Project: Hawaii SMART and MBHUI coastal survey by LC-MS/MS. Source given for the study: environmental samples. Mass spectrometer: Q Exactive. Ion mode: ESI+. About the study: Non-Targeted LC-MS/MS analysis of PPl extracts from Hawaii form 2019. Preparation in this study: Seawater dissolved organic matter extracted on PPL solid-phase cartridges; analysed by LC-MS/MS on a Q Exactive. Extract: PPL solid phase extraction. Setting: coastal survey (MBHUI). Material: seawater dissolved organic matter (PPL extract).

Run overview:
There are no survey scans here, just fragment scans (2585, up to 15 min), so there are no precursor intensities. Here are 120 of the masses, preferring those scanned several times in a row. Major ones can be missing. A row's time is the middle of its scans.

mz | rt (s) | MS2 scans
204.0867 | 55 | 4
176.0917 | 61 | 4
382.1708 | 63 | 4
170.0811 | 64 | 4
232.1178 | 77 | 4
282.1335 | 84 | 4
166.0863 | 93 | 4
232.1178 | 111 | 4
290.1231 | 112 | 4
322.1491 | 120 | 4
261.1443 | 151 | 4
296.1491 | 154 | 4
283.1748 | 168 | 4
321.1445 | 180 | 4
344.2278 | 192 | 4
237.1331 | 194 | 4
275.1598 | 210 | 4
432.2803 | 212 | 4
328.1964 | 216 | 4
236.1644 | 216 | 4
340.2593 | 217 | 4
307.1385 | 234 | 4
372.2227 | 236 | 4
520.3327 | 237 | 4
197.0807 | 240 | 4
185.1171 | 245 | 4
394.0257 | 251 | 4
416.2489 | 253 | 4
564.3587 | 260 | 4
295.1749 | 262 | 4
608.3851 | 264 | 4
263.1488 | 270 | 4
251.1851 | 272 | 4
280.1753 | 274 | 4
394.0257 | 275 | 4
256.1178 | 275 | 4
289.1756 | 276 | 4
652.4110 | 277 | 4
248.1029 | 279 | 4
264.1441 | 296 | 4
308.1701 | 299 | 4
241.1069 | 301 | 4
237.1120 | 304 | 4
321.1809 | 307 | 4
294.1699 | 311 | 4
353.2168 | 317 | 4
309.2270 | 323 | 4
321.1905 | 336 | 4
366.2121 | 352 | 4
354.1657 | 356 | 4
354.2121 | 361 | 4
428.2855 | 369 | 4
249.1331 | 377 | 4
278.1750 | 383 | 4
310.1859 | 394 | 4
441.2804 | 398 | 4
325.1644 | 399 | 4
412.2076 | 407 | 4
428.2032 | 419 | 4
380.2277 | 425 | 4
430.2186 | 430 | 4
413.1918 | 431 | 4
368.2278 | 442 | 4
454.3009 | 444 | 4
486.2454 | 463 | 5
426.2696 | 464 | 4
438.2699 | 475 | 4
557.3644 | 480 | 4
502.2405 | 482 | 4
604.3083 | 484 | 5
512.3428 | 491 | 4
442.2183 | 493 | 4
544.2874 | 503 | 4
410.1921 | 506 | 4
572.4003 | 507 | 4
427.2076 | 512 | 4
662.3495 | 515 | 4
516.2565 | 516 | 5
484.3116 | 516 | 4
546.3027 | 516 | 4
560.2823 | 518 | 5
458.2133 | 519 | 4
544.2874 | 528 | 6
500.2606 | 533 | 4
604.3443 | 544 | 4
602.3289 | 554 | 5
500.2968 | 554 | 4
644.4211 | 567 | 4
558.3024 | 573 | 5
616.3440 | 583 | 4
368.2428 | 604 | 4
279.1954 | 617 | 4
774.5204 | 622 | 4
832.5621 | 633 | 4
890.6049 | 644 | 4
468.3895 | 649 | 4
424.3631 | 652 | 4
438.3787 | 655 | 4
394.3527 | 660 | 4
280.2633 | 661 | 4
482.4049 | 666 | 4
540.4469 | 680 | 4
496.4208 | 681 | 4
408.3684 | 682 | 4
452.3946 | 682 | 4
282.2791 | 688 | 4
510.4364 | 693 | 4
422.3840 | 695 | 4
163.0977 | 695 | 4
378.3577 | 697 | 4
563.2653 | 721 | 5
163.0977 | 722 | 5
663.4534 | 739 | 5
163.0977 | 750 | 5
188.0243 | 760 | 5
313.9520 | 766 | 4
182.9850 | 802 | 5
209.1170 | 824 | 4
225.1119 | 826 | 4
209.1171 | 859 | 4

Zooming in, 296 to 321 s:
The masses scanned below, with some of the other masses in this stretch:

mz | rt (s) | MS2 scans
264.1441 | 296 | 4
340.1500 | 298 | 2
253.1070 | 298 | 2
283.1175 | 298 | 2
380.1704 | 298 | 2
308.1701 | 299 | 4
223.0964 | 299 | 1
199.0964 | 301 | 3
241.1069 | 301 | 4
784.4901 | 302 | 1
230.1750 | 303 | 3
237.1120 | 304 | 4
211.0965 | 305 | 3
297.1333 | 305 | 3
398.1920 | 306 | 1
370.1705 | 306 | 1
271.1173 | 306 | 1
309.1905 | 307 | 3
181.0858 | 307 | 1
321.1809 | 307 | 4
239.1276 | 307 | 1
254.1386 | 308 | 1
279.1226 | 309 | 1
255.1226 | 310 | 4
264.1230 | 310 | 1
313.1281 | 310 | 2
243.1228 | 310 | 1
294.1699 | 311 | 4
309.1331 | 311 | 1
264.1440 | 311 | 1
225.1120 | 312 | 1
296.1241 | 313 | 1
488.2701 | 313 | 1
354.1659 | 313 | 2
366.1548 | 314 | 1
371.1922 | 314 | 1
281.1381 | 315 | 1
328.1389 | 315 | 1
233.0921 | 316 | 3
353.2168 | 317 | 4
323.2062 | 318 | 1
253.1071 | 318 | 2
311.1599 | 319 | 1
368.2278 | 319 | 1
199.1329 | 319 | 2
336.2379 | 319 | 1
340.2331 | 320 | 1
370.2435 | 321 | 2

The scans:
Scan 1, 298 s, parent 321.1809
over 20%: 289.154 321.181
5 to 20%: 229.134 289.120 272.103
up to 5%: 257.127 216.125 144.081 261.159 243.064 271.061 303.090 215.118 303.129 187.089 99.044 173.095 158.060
Tentative composition C17H25N2O4+.

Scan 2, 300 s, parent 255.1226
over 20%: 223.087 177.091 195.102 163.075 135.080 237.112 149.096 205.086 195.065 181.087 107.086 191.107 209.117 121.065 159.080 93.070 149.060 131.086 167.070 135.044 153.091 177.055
Precursor loses H2O to 237.112, CH2O2 to 209.117, C2H4O2 to 195.102, CH2O2 + H2O to 191.107. Fragment formulas: 195.102 C11H15O3+, 177.091 C11H13O2+, 163.075 C10H11O2+, 135.080 C9H11O+. Likely formula C13H18O5 ([M+H]+, ion C13H19O5+). (p = 0.86)

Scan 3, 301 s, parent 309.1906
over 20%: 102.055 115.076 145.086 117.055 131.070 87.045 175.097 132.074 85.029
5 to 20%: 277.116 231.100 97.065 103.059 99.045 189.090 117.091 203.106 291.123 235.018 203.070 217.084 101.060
Tentative composition C14H29O7+. Another ion of the same compound would help confirm this. (p = 0.56)

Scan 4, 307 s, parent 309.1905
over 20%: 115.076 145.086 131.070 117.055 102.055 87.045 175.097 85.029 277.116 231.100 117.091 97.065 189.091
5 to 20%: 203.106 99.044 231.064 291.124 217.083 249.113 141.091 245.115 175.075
Tentative composition C14H29O7+. Another ion of the same compound would help confirm this. (p = 0.73)

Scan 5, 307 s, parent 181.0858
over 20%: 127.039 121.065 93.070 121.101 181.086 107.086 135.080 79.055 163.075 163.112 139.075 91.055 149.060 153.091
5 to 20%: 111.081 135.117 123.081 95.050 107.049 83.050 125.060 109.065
Assigned product ions: 127.039 C6H7O3+, 121.065 C8H9O+, 107.086 C8H11+, 93.070 C7H9+. Ion formula C10H13O3+; adduct and structure open. (p = 1.00)

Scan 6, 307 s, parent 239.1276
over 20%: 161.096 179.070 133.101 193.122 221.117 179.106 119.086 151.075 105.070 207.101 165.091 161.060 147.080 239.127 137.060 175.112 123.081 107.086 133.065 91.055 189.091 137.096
Precursor loses H2O to 221.117, CH4O to 207.101, CH2O2 to 193.122, C2H4O2 to 179.106. Fragment formulas: 221.117 C13H17O3+, 193.122 C12H17O2+, 161.096 C11H13O+, 151.075 C9H11O2+, 133.101 C10H13+, 119.086 C9H11+. Likely formula C13H18O4 ([M+H]+, ion C13H19O4+). (p = 0.80)

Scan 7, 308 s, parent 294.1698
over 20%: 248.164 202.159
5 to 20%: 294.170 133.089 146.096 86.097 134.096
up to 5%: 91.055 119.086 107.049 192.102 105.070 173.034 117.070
Fragment formulas: 248.164 C15H22NO2+, 202.159 C14H20N+. Ion formula C16H24NO4+; adduct and structure open. (p = 1.00)

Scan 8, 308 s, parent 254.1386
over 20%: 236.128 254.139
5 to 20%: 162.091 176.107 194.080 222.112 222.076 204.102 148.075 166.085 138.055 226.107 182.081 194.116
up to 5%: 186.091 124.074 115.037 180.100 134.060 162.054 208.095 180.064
Ion formula C13H20NO4+; adduct and structure open. Another ion of the same compound would help confirm this. (p = 0.97)

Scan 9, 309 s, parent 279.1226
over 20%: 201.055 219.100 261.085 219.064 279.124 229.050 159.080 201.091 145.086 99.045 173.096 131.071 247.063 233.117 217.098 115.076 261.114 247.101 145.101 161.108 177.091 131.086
Fragment formulas: 201.091 C13H13O2+, 201.055 C12H9O3+, 159.080 C11H11O+, 145.086 C7H13O3+. Ion formula C15H19O5+; adduct and structure open. (p = 0.99).
Ranked candidates:
- Cyclocalopin A, CC1=CCC2(C(O)C1=O)C1C(C)COC(=O)C1OC2(C)O as [M+H-H2O]+ (0.12)
- COC1=CC(=O)C2CC=C(C)C(CC(=O)O)C2(C)C1=O as [M+H]+ (0.11)
- other (0.77)

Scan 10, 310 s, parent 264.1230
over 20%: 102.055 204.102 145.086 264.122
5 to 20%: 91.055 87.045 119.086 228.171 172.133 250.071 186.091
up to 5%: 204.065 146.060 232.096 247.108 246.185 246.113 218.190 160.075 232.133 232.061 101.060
Precursor loses C2H4O2 to 204.102. Assigned product ions: 204.102 C12H14NO2+, 145.086 C7H13O3+, 102.055 C4H8NO2+. Likely formula C14H17NO4 ([M+H]+, ion C14H18NO4+). (p = 0.71)

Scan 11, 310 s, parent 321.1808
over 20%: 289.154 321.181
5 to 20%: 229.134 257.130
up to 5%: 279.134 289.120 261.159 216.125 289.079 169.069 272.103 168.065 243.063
Tentative composition C17H25N2O4+. The call may need more than this one scan.

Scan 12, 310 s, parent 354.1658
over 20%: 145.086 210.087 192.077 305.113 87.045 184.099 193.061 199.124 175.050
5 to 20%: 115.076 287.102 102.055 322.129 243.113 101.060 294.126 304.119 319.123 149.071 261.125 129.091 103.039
Fragments with one fitting formula: 145.086 C7H13O3+, 115.076 C6H11O2+, 102.055 C4H8NO2+, 101.060 C5H9O2+, 87.045 C4H7O2+. Ranked ion formulas (unconfirmed): C16H24N3O6+, score 0.45.

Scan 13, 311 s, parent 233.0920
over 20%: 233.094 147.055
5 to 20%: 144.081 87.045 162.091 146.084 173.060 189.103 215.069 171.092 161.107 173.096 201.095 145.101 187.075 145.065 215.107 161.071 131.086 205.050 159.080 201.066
Precursor loses CH4O to 201.066, CO2 to 189.103. Fragments: 162.091 C10H12NO+, 147.055 C8H7N2O+, 144.081 C10H10N+, 87.045 C4H7O2+. Likely formula C12H12N2O3 ([M+H]+, ion C12H13N2O3+). (p = 0.71).
Ranked candidates for C12H12N2O3 [M+H]+:
- Oxabetrinil, N#CC(=NOCC1OCCO1)c1ccccc1 (0.15)
- other (0.85)

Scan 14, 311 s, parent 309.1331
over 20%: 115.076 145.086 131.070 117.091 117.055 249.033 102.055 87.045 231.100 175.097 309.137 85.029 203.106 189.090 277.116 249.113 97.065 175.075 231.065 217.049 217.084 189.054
Fragment formulas: 145.086 C7H13O3+, 131.070 C6H11O3+, 115.076 C6H11O2+. Ion formula C16H21O6+; adduct and structure open. (p = 0.96)

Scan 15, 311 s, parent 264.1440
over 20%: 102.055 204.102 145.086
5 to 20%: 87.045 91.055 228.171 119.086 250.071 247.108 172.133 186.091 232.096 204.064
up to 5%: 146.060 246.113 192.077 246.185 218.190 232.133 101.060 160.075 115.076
Fragments with one fitting formula: 145.086 C7H13O3+, 102.055 C4H8NO2+, 91.055 C7H7+, 87.045 C4H7O2+.

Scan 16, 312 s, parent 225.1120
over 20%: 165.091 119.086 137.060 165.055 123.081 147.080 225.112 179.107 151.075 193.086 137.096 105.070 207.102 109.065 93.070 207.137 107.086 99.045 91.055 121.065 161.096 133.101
Precursor loses H2O to 207.102, CH4O to 193.086, CH2O2 to 179.107, C2H4O2 to 165.091. Tentative composition C12H17O4+. May be an in-source fragment. (p = 0.72)

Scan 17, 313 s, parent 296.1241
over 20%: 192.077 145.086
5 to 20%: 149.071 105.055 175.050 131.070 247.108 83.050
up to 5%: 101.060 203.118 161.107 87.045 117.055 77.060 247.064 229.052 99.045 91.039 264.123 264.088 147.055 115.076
Fragments with one fitting formula: 145.086 C7H13O3+, 131.070 C6H11O3+, 105.055 C4H9O3+, 83.050 C5H7O+.

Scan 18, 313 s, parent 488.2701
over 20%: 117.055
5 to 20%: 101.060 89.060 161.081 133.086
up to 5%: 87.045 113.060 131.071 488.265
Peaks explained: 161.081 C7H13O4+, 117.055 C5H9O3+, 101.060 C5H9O2+, 89.060 C4H9O2+. Likely formula C20H38O12 ([M+NH4]+, ion C20H42NO12+). (p = 0.97) Likely class: Carboxylic acids and derivatives.

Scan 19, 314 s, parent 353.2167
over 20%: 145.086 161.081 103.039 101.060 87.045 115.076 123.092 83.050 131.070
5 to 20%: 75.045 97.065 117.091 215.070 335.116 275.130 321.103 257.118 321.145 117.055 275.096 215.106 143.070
Peaks explained: 161.081 C7H13O4+, 145.086 C7H13O3+, 103.039 C4H7O3+. Likely formula C16H32O8 ([M+H]+, ion C16H33O8+). (p = 0.74)

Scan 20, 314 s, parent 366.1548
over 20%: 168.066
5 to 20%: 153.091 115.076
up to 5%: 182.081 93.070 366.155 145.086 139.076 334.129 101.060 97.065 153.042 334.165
Assigned product ions: 168.066 C8H10NO3+, 153.091 C9H13O2+. Tentative composition C18H24NO7+. (p = 0.57)

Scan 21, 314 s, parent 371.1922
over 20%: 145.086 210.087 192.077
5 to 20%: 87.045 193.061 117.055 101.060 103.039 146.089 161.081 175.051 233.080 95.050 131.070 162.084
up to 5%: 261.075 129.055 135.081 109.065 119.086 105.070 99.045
Fragments with one fitting formula: 145.086 C7H13O3+, 117.055 C5H9O3+, 103.039 C4H7O3+, 101.060 C5H9O2+, 87.045 C4H7O2+. Ranked ion formulas (unconfirmed): C16H27N4O6+, score 0.41.

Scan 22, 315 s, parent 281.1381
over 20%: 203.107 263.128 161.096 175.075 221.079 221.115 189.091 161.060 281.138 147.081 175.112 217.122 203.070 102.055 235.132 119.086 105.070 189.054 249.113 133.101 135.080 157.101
Assigned product ions: 263.128 C15H19O4+, 203.107 C13H15O2+. Ion formula C15H21O5+; adduct and structure open. (p = 1.00)

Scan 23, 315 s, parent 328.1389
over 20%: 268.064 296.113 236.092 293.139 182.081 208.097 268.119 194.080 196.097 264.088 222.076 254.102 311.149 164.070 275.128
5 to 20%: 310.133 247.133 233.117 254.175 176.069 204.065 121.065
Precursor loses CH4O to 296.113, C2H4O2 to 268.119, C5H8O4 to 196.097, C6H10O4 to 182.081. Assigned ions: 296.113 C14H18NO6+, 236.092 C12H14NO4+, 208.097 C11H14NO3+, 182.081 C9H12NO3+. Ion formula C15H22NO7+; adduct and structure open. (p = 1.00)

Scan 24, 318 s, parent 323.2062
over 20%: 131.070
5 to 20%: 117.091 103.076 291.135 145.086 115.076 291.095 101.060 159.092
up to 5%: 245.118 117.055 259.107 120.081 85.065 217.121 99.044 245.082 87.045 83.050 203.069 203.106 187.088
Peaks explained: 131.070 C6H11O3+, 117.091 C6H13O2+, 103.076 C5H11O2+. Likely formula C15H30O7 ([M+H]+, ion C15H31O7+). (p = 0.76)

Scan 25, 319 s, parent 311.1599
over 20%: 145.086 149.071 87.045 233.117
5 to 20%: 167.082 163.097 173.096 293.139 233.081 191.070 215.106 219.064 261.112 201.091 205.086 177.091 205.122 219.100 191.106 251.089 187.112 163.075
Fragments with one fitting formula: 167.082 C8H11N2O2+, 145.086 C7H13O3+, 87.045 C4H7O2+.

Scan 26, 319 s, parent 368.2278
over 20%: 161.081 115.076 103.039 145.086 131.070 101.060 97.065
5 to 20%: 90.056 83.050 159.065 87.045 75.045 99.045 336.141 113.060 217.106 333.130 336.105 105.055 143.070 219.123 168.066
Fragments: 161.081 C7H13O4+, 115.076 C6H11O2+. Tentative composition C16H34NO8+. (p = 0.77)

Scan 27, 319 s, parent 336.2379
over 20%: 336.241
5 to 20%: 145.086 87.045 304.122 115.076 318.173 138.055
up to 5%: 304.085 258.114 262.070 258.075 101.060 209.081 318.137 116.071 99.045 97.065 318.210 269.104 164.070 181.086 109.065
Ion formula C16H34NO6+; adduct and structure open. A better scan would help confirm this. (p = 0.95)

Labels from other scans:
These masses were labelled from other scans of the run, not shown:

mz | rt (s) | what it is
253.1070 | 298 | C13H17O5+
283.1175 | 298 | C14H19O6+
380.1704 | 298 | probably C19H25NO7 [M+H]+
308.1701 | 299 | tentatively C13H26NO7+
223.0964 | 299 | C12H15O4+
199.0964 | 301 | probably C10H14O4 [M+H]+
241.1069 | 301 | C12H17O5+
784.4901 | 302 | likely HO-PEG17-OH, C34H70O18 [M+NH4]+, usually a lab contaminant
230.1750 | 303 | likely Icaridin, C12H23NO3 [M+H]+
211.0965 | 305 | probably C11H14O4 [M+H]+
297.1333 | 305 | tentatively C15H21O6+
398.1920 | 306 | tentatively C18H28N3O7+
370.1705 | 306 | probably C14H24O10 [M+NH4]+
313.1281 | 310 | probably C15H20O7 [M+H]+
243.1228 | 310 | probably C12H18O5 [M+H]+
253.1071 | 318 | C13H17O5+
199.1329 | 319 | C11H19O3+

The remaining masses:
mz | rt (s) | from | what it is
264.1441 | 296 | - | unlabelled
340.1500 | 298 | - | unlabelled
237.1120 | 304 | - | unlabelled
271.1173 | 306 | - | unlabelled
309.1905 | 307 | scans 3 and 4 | tentatively C14H29O7+
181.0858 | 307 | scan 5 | C10H13O3+
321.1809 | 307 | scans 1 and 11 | tentatively C17H25N2O4+
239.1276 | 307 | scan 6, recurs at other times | probably C13H18O4 [M+H]+ (perhaps background, or a peak's tail)
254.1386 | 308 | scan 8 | probably C13H20NO4+
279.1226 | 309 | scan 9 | C15H19O5+
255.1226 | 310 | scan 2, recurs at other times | probably C13H18O5 [M+H]+ (perhaps background, or a peak's tail)
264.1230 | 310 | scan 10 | probably C14H17NO4 [M+H]+
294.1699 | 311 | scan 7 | C16H24NO4+
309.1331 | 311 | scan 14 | C16H21O6+
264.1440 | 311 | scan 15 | unlabelled
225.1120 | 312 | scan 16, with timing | probably [M+H-H2O]+ of the molecule that gives 243.1228 (C12H18O5)
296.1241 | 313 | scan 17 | unlabelled
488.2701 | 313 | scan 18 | probably C20H38O12 [M+NH4]+
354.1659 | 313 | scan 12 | unlabelled
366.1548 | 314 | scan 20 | tentatively C18H24NO7+
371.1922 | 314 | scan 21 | unlabelled
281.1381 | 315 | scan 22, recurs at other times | C15H21O5+ (perhaps background, or a peak's tail)
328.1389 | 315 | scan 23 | C15H22NO7+
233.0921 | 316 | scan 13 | probably C12H12N2O3 [M+H]+
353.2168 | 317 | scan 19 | probably C16H32O8 [M+H]+
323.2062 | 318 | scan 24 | probably C15H30O7 [M+H]+
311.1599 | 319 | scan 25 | unlabelled
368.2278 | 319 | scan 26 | tentatively C16H34NO8+
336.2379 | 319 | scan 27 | probably C16H34NO6+
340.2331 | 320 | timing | probably [M+NH4]+ of the molecule that gives 323.2062 (C15H30O7)
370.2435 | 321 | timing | probably [M+NH4]+ of the molecule that gives 353.2168 (C16H32O8)

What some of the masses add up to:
- At 310 s, 2 masses probably come from one molecule, C12H18O5: 243.1228 [M+H]+ and 225.1120 [M+H-H2O]+.
- At 317 s, 2 masses probably come from one molecule, C16H32O8: 353.2168 [M+H]+ and 370.2435 [M+NH4]+.
- At 318 s, 2 masses probably come from one molecule, C15H30O7: 323.2062 [M+H]+ and 340.2331 [M+NH4]+.